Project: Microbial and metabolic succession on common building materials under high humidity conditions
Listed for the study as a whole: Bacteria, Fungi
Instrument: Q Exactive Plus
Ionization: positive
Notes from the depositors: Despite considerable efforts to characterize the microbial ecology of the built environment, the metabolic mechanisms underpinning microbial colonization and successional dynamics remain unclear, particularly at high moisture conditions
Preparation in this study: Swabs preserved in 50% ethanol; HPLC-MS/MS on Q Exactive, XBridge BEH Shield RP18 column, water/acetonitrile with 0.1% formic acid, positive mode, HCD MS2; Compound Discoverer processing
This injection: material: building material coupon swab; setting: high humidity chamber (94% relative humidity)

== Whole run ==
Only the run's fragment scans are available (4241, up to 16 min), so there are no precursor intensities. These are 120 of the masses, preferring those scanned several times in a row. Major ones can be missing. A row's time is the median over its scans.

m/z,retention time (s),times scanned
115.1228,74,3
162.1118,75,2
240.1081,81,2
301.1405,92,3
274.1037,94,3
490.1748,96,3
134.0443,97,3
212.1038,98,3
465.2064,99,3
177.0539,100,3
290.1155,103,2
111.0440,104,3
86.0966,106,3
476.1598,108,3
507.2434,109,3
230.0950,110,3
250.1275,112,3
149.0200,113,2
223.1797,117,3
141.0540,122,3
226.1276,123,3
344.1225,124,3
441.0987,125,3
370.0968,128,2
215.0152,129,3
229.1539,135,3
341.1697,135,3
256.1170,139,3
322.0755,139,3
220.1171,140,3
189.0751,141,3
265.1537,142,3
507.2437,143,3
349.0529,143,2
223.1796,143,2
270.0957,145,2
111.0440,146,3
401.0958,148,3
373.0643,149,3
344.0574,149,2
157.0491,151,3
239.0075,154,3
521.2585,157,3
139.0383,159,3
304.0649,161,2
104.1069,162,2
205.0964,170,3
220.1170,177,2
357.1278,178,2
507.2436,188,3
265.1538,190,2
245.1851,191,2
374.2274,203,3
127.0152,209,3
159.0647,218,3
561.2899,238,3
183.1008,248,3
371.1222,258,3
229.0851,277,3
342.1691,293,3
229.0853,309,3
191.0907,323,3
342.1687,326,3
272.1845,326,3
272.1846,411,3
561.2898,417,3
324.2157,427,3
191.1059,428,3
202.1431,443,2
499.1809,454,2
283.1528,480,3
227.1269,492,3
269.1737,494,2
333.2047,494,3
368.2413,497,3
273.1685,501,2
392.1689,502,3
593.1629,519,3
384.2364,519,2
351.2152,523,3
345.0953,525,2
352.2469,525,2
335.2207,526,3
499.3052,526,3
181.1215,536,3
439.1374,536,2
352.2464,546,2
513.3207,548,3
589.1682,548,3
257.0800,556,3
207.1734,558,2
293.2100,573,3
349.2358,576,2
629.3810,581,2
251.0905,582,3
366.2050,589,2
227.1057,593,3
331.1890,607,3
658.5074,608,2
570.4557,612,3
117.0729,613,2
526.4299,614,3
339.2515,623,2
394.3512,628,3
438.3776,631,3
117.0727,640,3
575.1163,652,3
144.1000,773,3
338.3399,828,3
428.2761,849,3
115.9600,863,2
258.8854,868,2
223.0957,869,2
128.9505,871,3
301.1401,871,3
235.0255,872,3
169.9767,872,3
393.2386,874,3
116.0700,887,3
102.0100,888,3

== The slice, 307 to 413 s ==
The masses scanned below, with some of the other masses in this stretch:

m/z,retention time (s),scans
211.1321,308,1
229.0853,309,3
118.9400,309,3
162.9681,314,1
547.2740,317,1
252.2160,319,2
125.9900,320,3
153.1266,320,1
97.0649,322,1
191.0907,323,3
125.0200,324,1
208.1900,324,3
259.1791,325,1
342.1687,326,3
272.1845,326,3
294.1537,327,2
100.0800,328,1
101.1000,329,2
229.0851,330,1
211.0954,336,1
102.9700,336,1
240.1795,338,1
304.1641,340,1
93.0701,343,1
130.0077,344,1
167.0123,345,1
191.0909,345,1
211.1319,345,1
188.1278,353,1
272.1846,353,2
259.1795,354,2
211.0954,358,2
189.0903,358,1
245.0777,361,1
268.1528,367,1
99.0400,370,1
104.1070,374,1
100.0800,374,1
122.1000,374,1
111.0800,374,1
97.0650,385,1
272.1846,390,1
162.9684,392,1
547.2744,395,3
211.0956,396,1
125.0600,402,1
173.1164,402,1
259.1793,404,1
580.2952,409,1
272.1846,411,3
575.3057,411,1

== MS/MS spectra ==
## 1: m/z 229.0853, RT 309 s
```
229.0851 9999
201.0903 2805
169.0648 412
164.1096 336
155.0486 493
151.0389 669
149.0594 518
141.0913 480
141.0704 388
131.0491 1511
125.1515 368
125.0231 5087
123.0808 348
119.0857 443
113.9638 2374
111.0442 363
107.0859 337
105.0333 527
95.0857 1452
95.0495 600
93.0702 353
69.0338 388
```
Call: Composition C14H13O3+; not identified further.
Peak formulas, by exact mass: 229.0851 = C14H13O3+ precursor; 201.0903 = C13H13O2+; 169.0648 = C12H9O+; 155.0486 = C11H7O+; 151.0389 = C8H7O3+; 149.0594 = C9H9O2+; 141.0704 = C11H9+; 131.0491 = C9H7O+; 125.0231 = C6H5O3+; 111.0442 = C6H7O2+; 105.0333 = C7H5O+; 95.0495 = C6H7O+; 93.0702 = C7H9+; 69.0338 = C4H5O+

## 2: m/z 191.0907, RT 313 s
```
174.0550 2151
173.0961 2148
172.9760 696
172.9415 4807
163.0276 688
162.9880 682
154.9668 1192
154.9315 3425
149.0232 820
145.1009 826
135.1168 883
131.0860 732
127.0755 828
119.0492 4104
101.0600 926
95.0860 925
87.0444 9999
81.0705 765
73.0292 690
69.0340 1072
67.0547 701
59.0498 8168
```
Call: Likely formula C8H14O5 ([M+H]+, ion C8H15O5+).
Peak formulas, by exact mass: 127.0755 = C7H11O2+; 119.0492 = C8H7O+; 101.0600 = C5H9O2+; 95.0860 = C7H11+; 87.0444 = C4H7O2+; 81.0705 = C6H9+; 73.0292 = C3H5O2+; 69.0340 = C4H5O+; 67.0547 = C5H7+; 59.0498 = C3H7O+

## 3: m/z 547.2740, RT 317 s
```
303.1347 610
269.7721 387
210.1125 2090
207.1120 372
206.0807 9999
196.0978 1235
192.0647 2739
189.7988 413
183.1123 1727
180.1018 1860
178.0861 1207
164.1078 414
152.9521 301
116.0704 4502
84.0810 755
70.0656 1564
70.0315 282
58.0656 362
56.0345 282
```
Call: Fragments with one fitting formula: 116.0704 C5H10NO2+, 84.0810 C5H10N+, 70.0656 C4H8N+. Commonly read as 70.0656 (proline immonium), though other structures fit. No confident formula. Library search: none.

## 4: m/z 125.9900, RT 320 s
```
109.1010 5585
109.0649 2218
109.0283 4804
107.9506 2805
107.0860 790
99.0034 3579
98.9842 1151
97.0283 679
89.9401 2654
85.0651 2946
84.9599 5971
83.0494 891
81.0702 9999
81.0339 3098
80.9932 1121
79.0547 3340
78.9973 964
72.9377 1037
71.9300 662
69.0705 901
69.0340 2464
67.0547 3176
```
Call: No confident formula. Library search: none.

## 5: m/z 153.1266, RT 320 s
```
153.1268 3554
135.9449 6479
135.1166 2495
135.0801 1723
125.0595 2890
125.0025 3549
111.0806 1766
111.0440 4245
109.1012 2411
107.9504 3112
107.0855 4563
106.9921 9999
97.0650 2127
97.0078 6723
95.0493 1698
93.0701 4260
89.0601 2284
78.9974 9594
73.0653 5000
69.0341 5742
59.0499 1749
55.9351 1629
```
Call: Likely formula C10H16O ([M+H]+, ion C10H17O+). Much of the strong signal is not assigned to this ion.

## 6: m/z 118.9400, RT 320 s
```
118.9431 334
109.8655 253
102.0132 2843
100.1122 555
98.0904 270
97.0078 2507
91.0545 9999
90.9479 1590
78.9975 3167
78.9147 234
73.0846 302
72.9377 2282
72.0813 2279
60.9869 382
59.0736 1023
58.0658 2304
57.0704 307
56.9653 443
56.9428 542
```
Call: No confident formula. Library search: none.

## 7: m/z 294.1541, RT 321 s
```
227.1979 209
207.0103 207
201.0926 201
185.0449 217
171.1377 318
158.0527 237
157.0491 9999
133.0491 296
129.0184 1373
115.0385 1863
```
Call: Likely Triethyl citrate, CCOC(=O)CC(O)(CC(=O)OCC)C(=O)OCC (C12H20O7, [M+NH4]+).
Peak formulas, by exact mass: 157.0491 = C7H9O4+; 129.0184 = C5H5O4+; 115.0385 = C5H7O3+
Ranked candidates for C12H20O7 [M+NH4]+: Triethyl citrate, CCOC(=O)CC(O)(CC(=O)OCC)C(=O)OCC: 88%; none of these: 12%

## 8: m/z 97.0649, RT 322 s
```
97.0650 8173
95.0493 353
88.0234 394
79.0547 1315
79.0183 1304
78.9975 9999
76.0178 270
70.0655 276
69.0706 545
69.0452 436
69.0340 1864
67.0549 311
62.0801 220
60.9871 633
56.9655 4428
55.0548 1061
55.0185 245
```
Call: Ion formula probably C6H9O+. May be an in-source fragment.

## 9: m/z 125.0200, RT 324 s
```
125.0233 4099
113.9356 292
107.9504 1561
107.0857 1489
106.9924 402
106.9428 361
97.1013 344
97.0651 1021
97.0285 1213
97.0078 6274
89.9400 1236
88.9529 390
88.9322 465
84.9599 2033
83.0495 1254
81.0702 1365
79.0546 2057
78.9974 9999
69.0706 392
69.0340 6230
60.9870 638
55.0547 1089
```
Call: Ion formula probably C6H5O3+. Much of the strong signal is not assigned to this ion.

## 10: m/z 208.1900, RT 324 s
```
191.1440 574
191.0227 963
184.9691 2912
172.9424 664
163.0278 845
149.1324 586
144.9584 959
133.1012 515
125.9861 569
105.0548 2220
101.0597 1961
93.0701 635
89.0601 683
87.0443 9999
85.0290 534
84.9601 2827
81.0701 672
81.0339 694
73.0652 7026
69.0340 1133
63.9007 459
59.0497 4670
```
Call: Ion formula probably C10H26NO3+.
Peak formulas, by exact mass: 105.0548 = C4H9O3+; 101.0597 = C5H9O2+; 93.0701 = C7H9+; 89.0601 = C4H9O2+; 87.0443 = C4H7O2+; 81.0701 = C6H9+; 73.0652 = C4H9O+; 69.0340 = C4H5O+; 59.0497 = C3H7O+

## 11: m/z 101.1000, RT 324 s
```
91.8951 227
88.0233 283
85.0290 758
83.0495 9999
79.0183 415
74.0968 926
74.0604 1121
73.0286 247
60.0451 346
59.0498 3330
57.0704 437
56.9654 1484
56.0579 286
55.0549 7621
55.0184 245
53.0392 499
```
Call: No confident formula. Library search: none.

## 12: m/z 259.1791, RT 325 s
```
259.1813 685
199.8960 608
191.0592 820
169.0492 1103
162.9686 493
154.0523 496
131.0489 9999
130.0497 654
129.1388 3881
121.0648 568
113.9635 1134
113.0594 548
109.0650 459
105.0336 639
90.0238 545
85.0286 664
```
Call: Likely formula C16H22N2O ([M+H]+, ion C16H23N2O+).
Peak formulas, by exact mass: 259.1813 = C16H23N2O+ precursor; 131.0489 = C9H7O+; 129.1388 = C7H17N2+; 121.0648 = C8H9O+; 109.0650 = C7H9O+; 105.0336 = C7H5O+
Ranked candidates for C16H22N2O [M+H]+: CC1CN(C(=O)C=Cc2ccccc2)C(C)CN1C: 41%; N-methyl-N-(1-methylpiperidin-4-yl)-3-phenylprop-2-enamide, CN1CCC(N(C)C(=O)C=Cc2ccccc2)CC1: 6%; 3-phenyl-1-(4-propylpiperazin-1-yl)prop-2-en-1-one, CCCN1CCN(C(=O)C=Cc2ccccc2)CC1: 6%; 3-phenyl-N-propyl-N-pyrrolidin-3-ylprop-2-enamide, CCCN(C(=O)C=Cc1ccccc1)C1CCNC1: 3%; none of these: 44%

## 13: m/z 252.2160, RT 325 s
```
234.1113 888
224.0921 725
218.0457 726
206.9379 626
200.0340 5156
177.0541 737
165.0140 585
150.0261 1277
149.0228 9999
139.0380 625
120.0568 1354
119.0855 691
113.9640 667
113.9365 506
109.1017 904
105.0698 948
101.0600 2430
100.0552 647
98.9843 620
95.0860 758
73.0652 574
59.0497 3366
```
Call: No confident formula. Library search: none.

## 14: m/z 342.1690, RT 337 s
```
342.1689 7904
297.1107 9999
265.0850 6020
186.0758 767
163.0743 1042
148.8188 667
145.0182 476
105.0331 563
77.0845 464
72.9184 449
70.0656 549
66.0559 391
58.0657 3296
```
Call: Composition C20H24NO4+; not identified further. Likely class: Aporphines.
Peak formulas, by exact mass: 342.1689 = C20H24NO4+ precursor; 297.1107 = C18H17O4+; 265.0850 = C17H13O3+; 186.0758 = C8H12NO4+; 163.0743 = C10H11O2+; 105.0331 = C7H5O+; 70.0656 = C4H8N+; 58.0657 = C3H8N+

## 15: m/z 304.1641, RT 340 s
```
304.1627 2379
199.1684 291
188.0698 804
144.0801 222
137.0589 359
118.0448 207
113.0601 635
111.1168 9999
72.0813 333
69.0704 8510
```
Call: Formula only (level 4): C16H21N3O3, [M+H]+.
Peak formulas, by exact mass: 304.1627 = C16H22N3O3+ precursor; 188.0698 = C11H10NO2+; 113.0601 = C6H9O2+; 111.1168 = C8H15+; 69.0704 = C5H9+

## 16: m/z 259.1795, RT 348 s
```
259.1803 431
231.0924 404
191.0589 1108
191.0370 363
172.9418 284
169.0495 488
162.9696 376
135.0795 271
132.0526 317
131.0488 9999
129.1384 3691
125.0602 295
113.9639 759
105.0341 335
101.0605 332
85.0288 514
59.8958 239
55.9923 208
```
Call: Likely formula C16H22N2O ([M+H]+, ion C16H23N2O+).
Peak formulas, by exact mass: 259.1803 = C16H23N2O+ precursor; 131.0488 = C9H7O+; 129.1384 = C7H17N2+
Ranked candidates for C16H22N2O [M+H]+: CC1CN(C(=O)C=Cc2ccccc2)C(C)CN1C: 41%; N-methyl-N-(1-methylpiperidin-4-yl)-3-phenylprop-2-enamide, CN1CCC(N(C)C(=O)C=Cc2ccccc2)CC1: 6%; 3-phenyl-1-(4-propylpiperazin-1-yl)prop-2-en-1-one, CCCN1CCN(C(=O)C=Cc2ccccc2)CC1: 6%; 3-phenyl-N-propyl-N-pyrrolidin-3-ylprop-2-enamide, CCCN(C(=O)C=Cc1ccccc1)C1CCNC1: 3%; none of these: 44%

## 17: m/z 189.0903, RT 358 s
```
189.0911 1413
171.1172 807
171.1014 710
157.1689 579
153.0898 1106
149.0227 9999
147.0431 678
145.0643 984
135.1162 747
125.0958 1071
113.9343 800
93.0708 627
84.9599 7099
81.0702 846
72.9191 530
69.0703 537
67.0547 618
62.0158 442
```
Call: Ion formula probably C12H13O2+. Much of the strong signal is not assigned to this ion.

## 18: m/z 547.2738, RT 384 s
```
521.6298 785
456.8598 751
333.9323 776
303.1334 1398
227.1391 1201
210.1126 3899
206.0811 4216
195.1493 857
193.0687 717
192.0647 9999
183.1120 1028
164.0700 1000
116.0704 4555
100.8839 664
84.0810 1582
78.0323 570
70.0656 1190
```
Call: Fragments with one fitting formula: 116.0704 C5H10NO2+, 84.0810 C5H10N+, 70.0656 C4H8N+. Commonly read as 84.0810 (lysine or pipecolate immonium), though other structures fit. No confident formula. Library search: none.

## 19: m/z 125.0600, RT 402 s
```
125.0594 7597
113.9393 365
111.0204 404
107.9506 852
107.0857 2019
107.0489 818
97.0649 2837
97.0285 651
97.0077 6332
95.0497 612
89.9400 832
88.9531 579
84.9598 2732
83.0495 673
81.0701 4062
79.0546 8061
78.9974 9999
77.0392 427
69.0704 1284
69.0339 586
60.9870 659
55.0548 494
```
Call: Composition C7H9O2+; not identified further.

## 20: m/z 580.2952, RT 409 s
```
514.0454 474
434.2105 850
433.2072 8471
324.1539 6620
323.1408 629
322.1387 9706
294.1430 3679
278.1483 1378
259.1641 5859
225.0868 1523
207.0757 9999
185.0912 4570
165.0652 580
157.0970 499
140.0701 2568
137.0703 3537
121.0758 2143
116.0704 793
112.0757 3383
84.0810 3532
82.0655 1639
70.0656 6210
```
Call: Likely formula C27H41N5O9 ([M+H]+, ion C27H42N5O9+).
Peak formulas, by exact mass: 433.2072 = C21H29N4O6+; 324.1539 = C15H22N3O5+; 322.1387 = C15H20N3O5+; 259.1641 = C12H23N2O4+; 225.0868 = C10H13N2O4+; 207.0757 = C10H11N2O3+; 185.0912 = C8H13N2O3+; 165.0652 = C8H9N2O2+; 157.0970 = C7H13N2O2+; 140.0701 = C7H10NO2+; 137.0703 = C7H9N2O+; 121.0758 = C7H9N2+; 116.0704 = C5H10NO2+; 112.0757 = C6H10NO+; 84.0810 = C5H10N+; 82.0655 = C5H8N+; 70.0656 = C4H8N+

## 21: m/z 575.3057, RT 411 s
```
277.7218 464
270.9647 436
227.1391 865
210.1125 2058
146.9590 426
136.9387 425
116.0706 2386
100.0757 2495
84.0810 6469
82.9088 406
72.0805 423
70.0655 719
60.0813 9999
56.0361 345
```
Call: Fragments with one fitting formula: 116.0706 C5H10NO2+, 100.0757 C5H10NO+, 84.0810 C5H10N+, 70.0655 C4H8N+, 60.0813 C3H10N+. Commonly read as 84.0810 (lysine or pipecolate immonium), though other structures fit. No confident formula. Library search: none.

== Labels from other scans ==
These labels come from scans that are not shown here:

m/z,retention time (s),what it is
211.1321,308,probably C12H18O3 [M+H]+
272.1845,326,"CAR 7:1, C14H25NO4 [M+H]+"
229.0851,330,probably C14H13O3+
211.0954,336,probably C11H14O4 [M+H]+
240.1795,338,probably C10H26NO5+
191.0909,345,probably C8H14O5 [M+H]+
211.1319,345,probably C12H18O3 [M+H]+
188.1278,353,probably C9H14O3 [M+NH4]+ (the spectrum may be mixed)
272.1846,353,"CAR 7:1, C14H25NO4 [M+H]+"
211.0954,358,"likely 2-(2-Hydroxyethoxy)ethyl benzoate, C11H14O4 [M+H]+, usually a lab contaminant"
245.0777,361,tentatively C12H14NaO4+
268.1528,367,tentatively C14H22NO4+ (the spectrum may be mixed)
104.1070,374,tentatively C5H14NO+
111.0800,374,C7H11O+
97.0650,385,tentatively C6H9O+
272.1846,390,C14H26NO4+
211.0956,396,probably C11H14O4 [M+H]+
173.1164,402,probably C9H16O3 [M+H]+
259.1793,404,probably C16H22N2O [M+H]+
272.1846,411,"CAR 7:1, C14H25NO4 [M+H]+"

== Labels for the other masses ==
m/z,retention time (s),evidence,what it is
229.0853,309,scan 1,C14H13O3+
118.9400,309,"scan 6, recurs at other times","unknown (perhaps background, or a peak's tail)"
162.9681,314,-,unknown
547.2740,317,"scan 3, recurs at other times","unknown (perhaps background, or a peak's tail)"
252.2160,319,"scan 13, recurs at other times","unknown (perhaps background, or a peak's tail)"
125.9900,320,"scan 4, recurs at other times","unknown (perhaps background, or a peak's tail)"
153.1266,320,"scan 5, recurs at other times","probably C10H16O [M+H]+ (the spectrum may be mixed) (perhaps background, or a peak's tail)"
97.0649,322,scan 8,tentatively C6H9O+
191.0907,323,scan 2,probably C8H14O5 [M+H]+
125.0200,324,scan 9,tentatively C6H5O3+ (the spectrum may be mixed)
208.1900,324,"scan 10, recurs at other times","tentatively C10H26NO3+ (perhaps background, or a peak's tail)"
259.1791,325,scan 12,probably C16H22N2O [M+H]+
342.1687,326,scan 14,C20H24NO4+
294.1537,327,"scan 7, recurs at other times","likely Triethyl citrate, C12H20O7 [M+NH4]+, usually a lab contaminant (perhaps background, or a peak's tail)"
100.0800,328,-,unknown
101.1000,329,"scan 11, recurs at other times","unknown (perhaps background, or a peak's tail)"
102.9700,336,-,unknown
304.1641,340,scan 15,probably C16H21N3O3 [M+H]+
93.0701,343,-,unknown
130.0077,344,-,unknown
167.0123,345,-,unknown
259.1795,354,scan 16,probably C16H22N2O [M+H]+
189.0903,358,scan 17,tentatively C12H13O2+ (the spectrum may be mixed)
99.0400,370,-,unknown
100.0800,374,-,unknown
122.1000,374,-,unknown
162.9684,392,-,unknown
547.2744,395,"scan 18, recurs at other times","unknown (perhaps background, or a peak's tail)"
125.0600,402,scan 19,probably C7H9O2+
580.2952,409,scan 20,probably C27H41N5O9 [M+H]+
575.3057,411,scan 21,unknown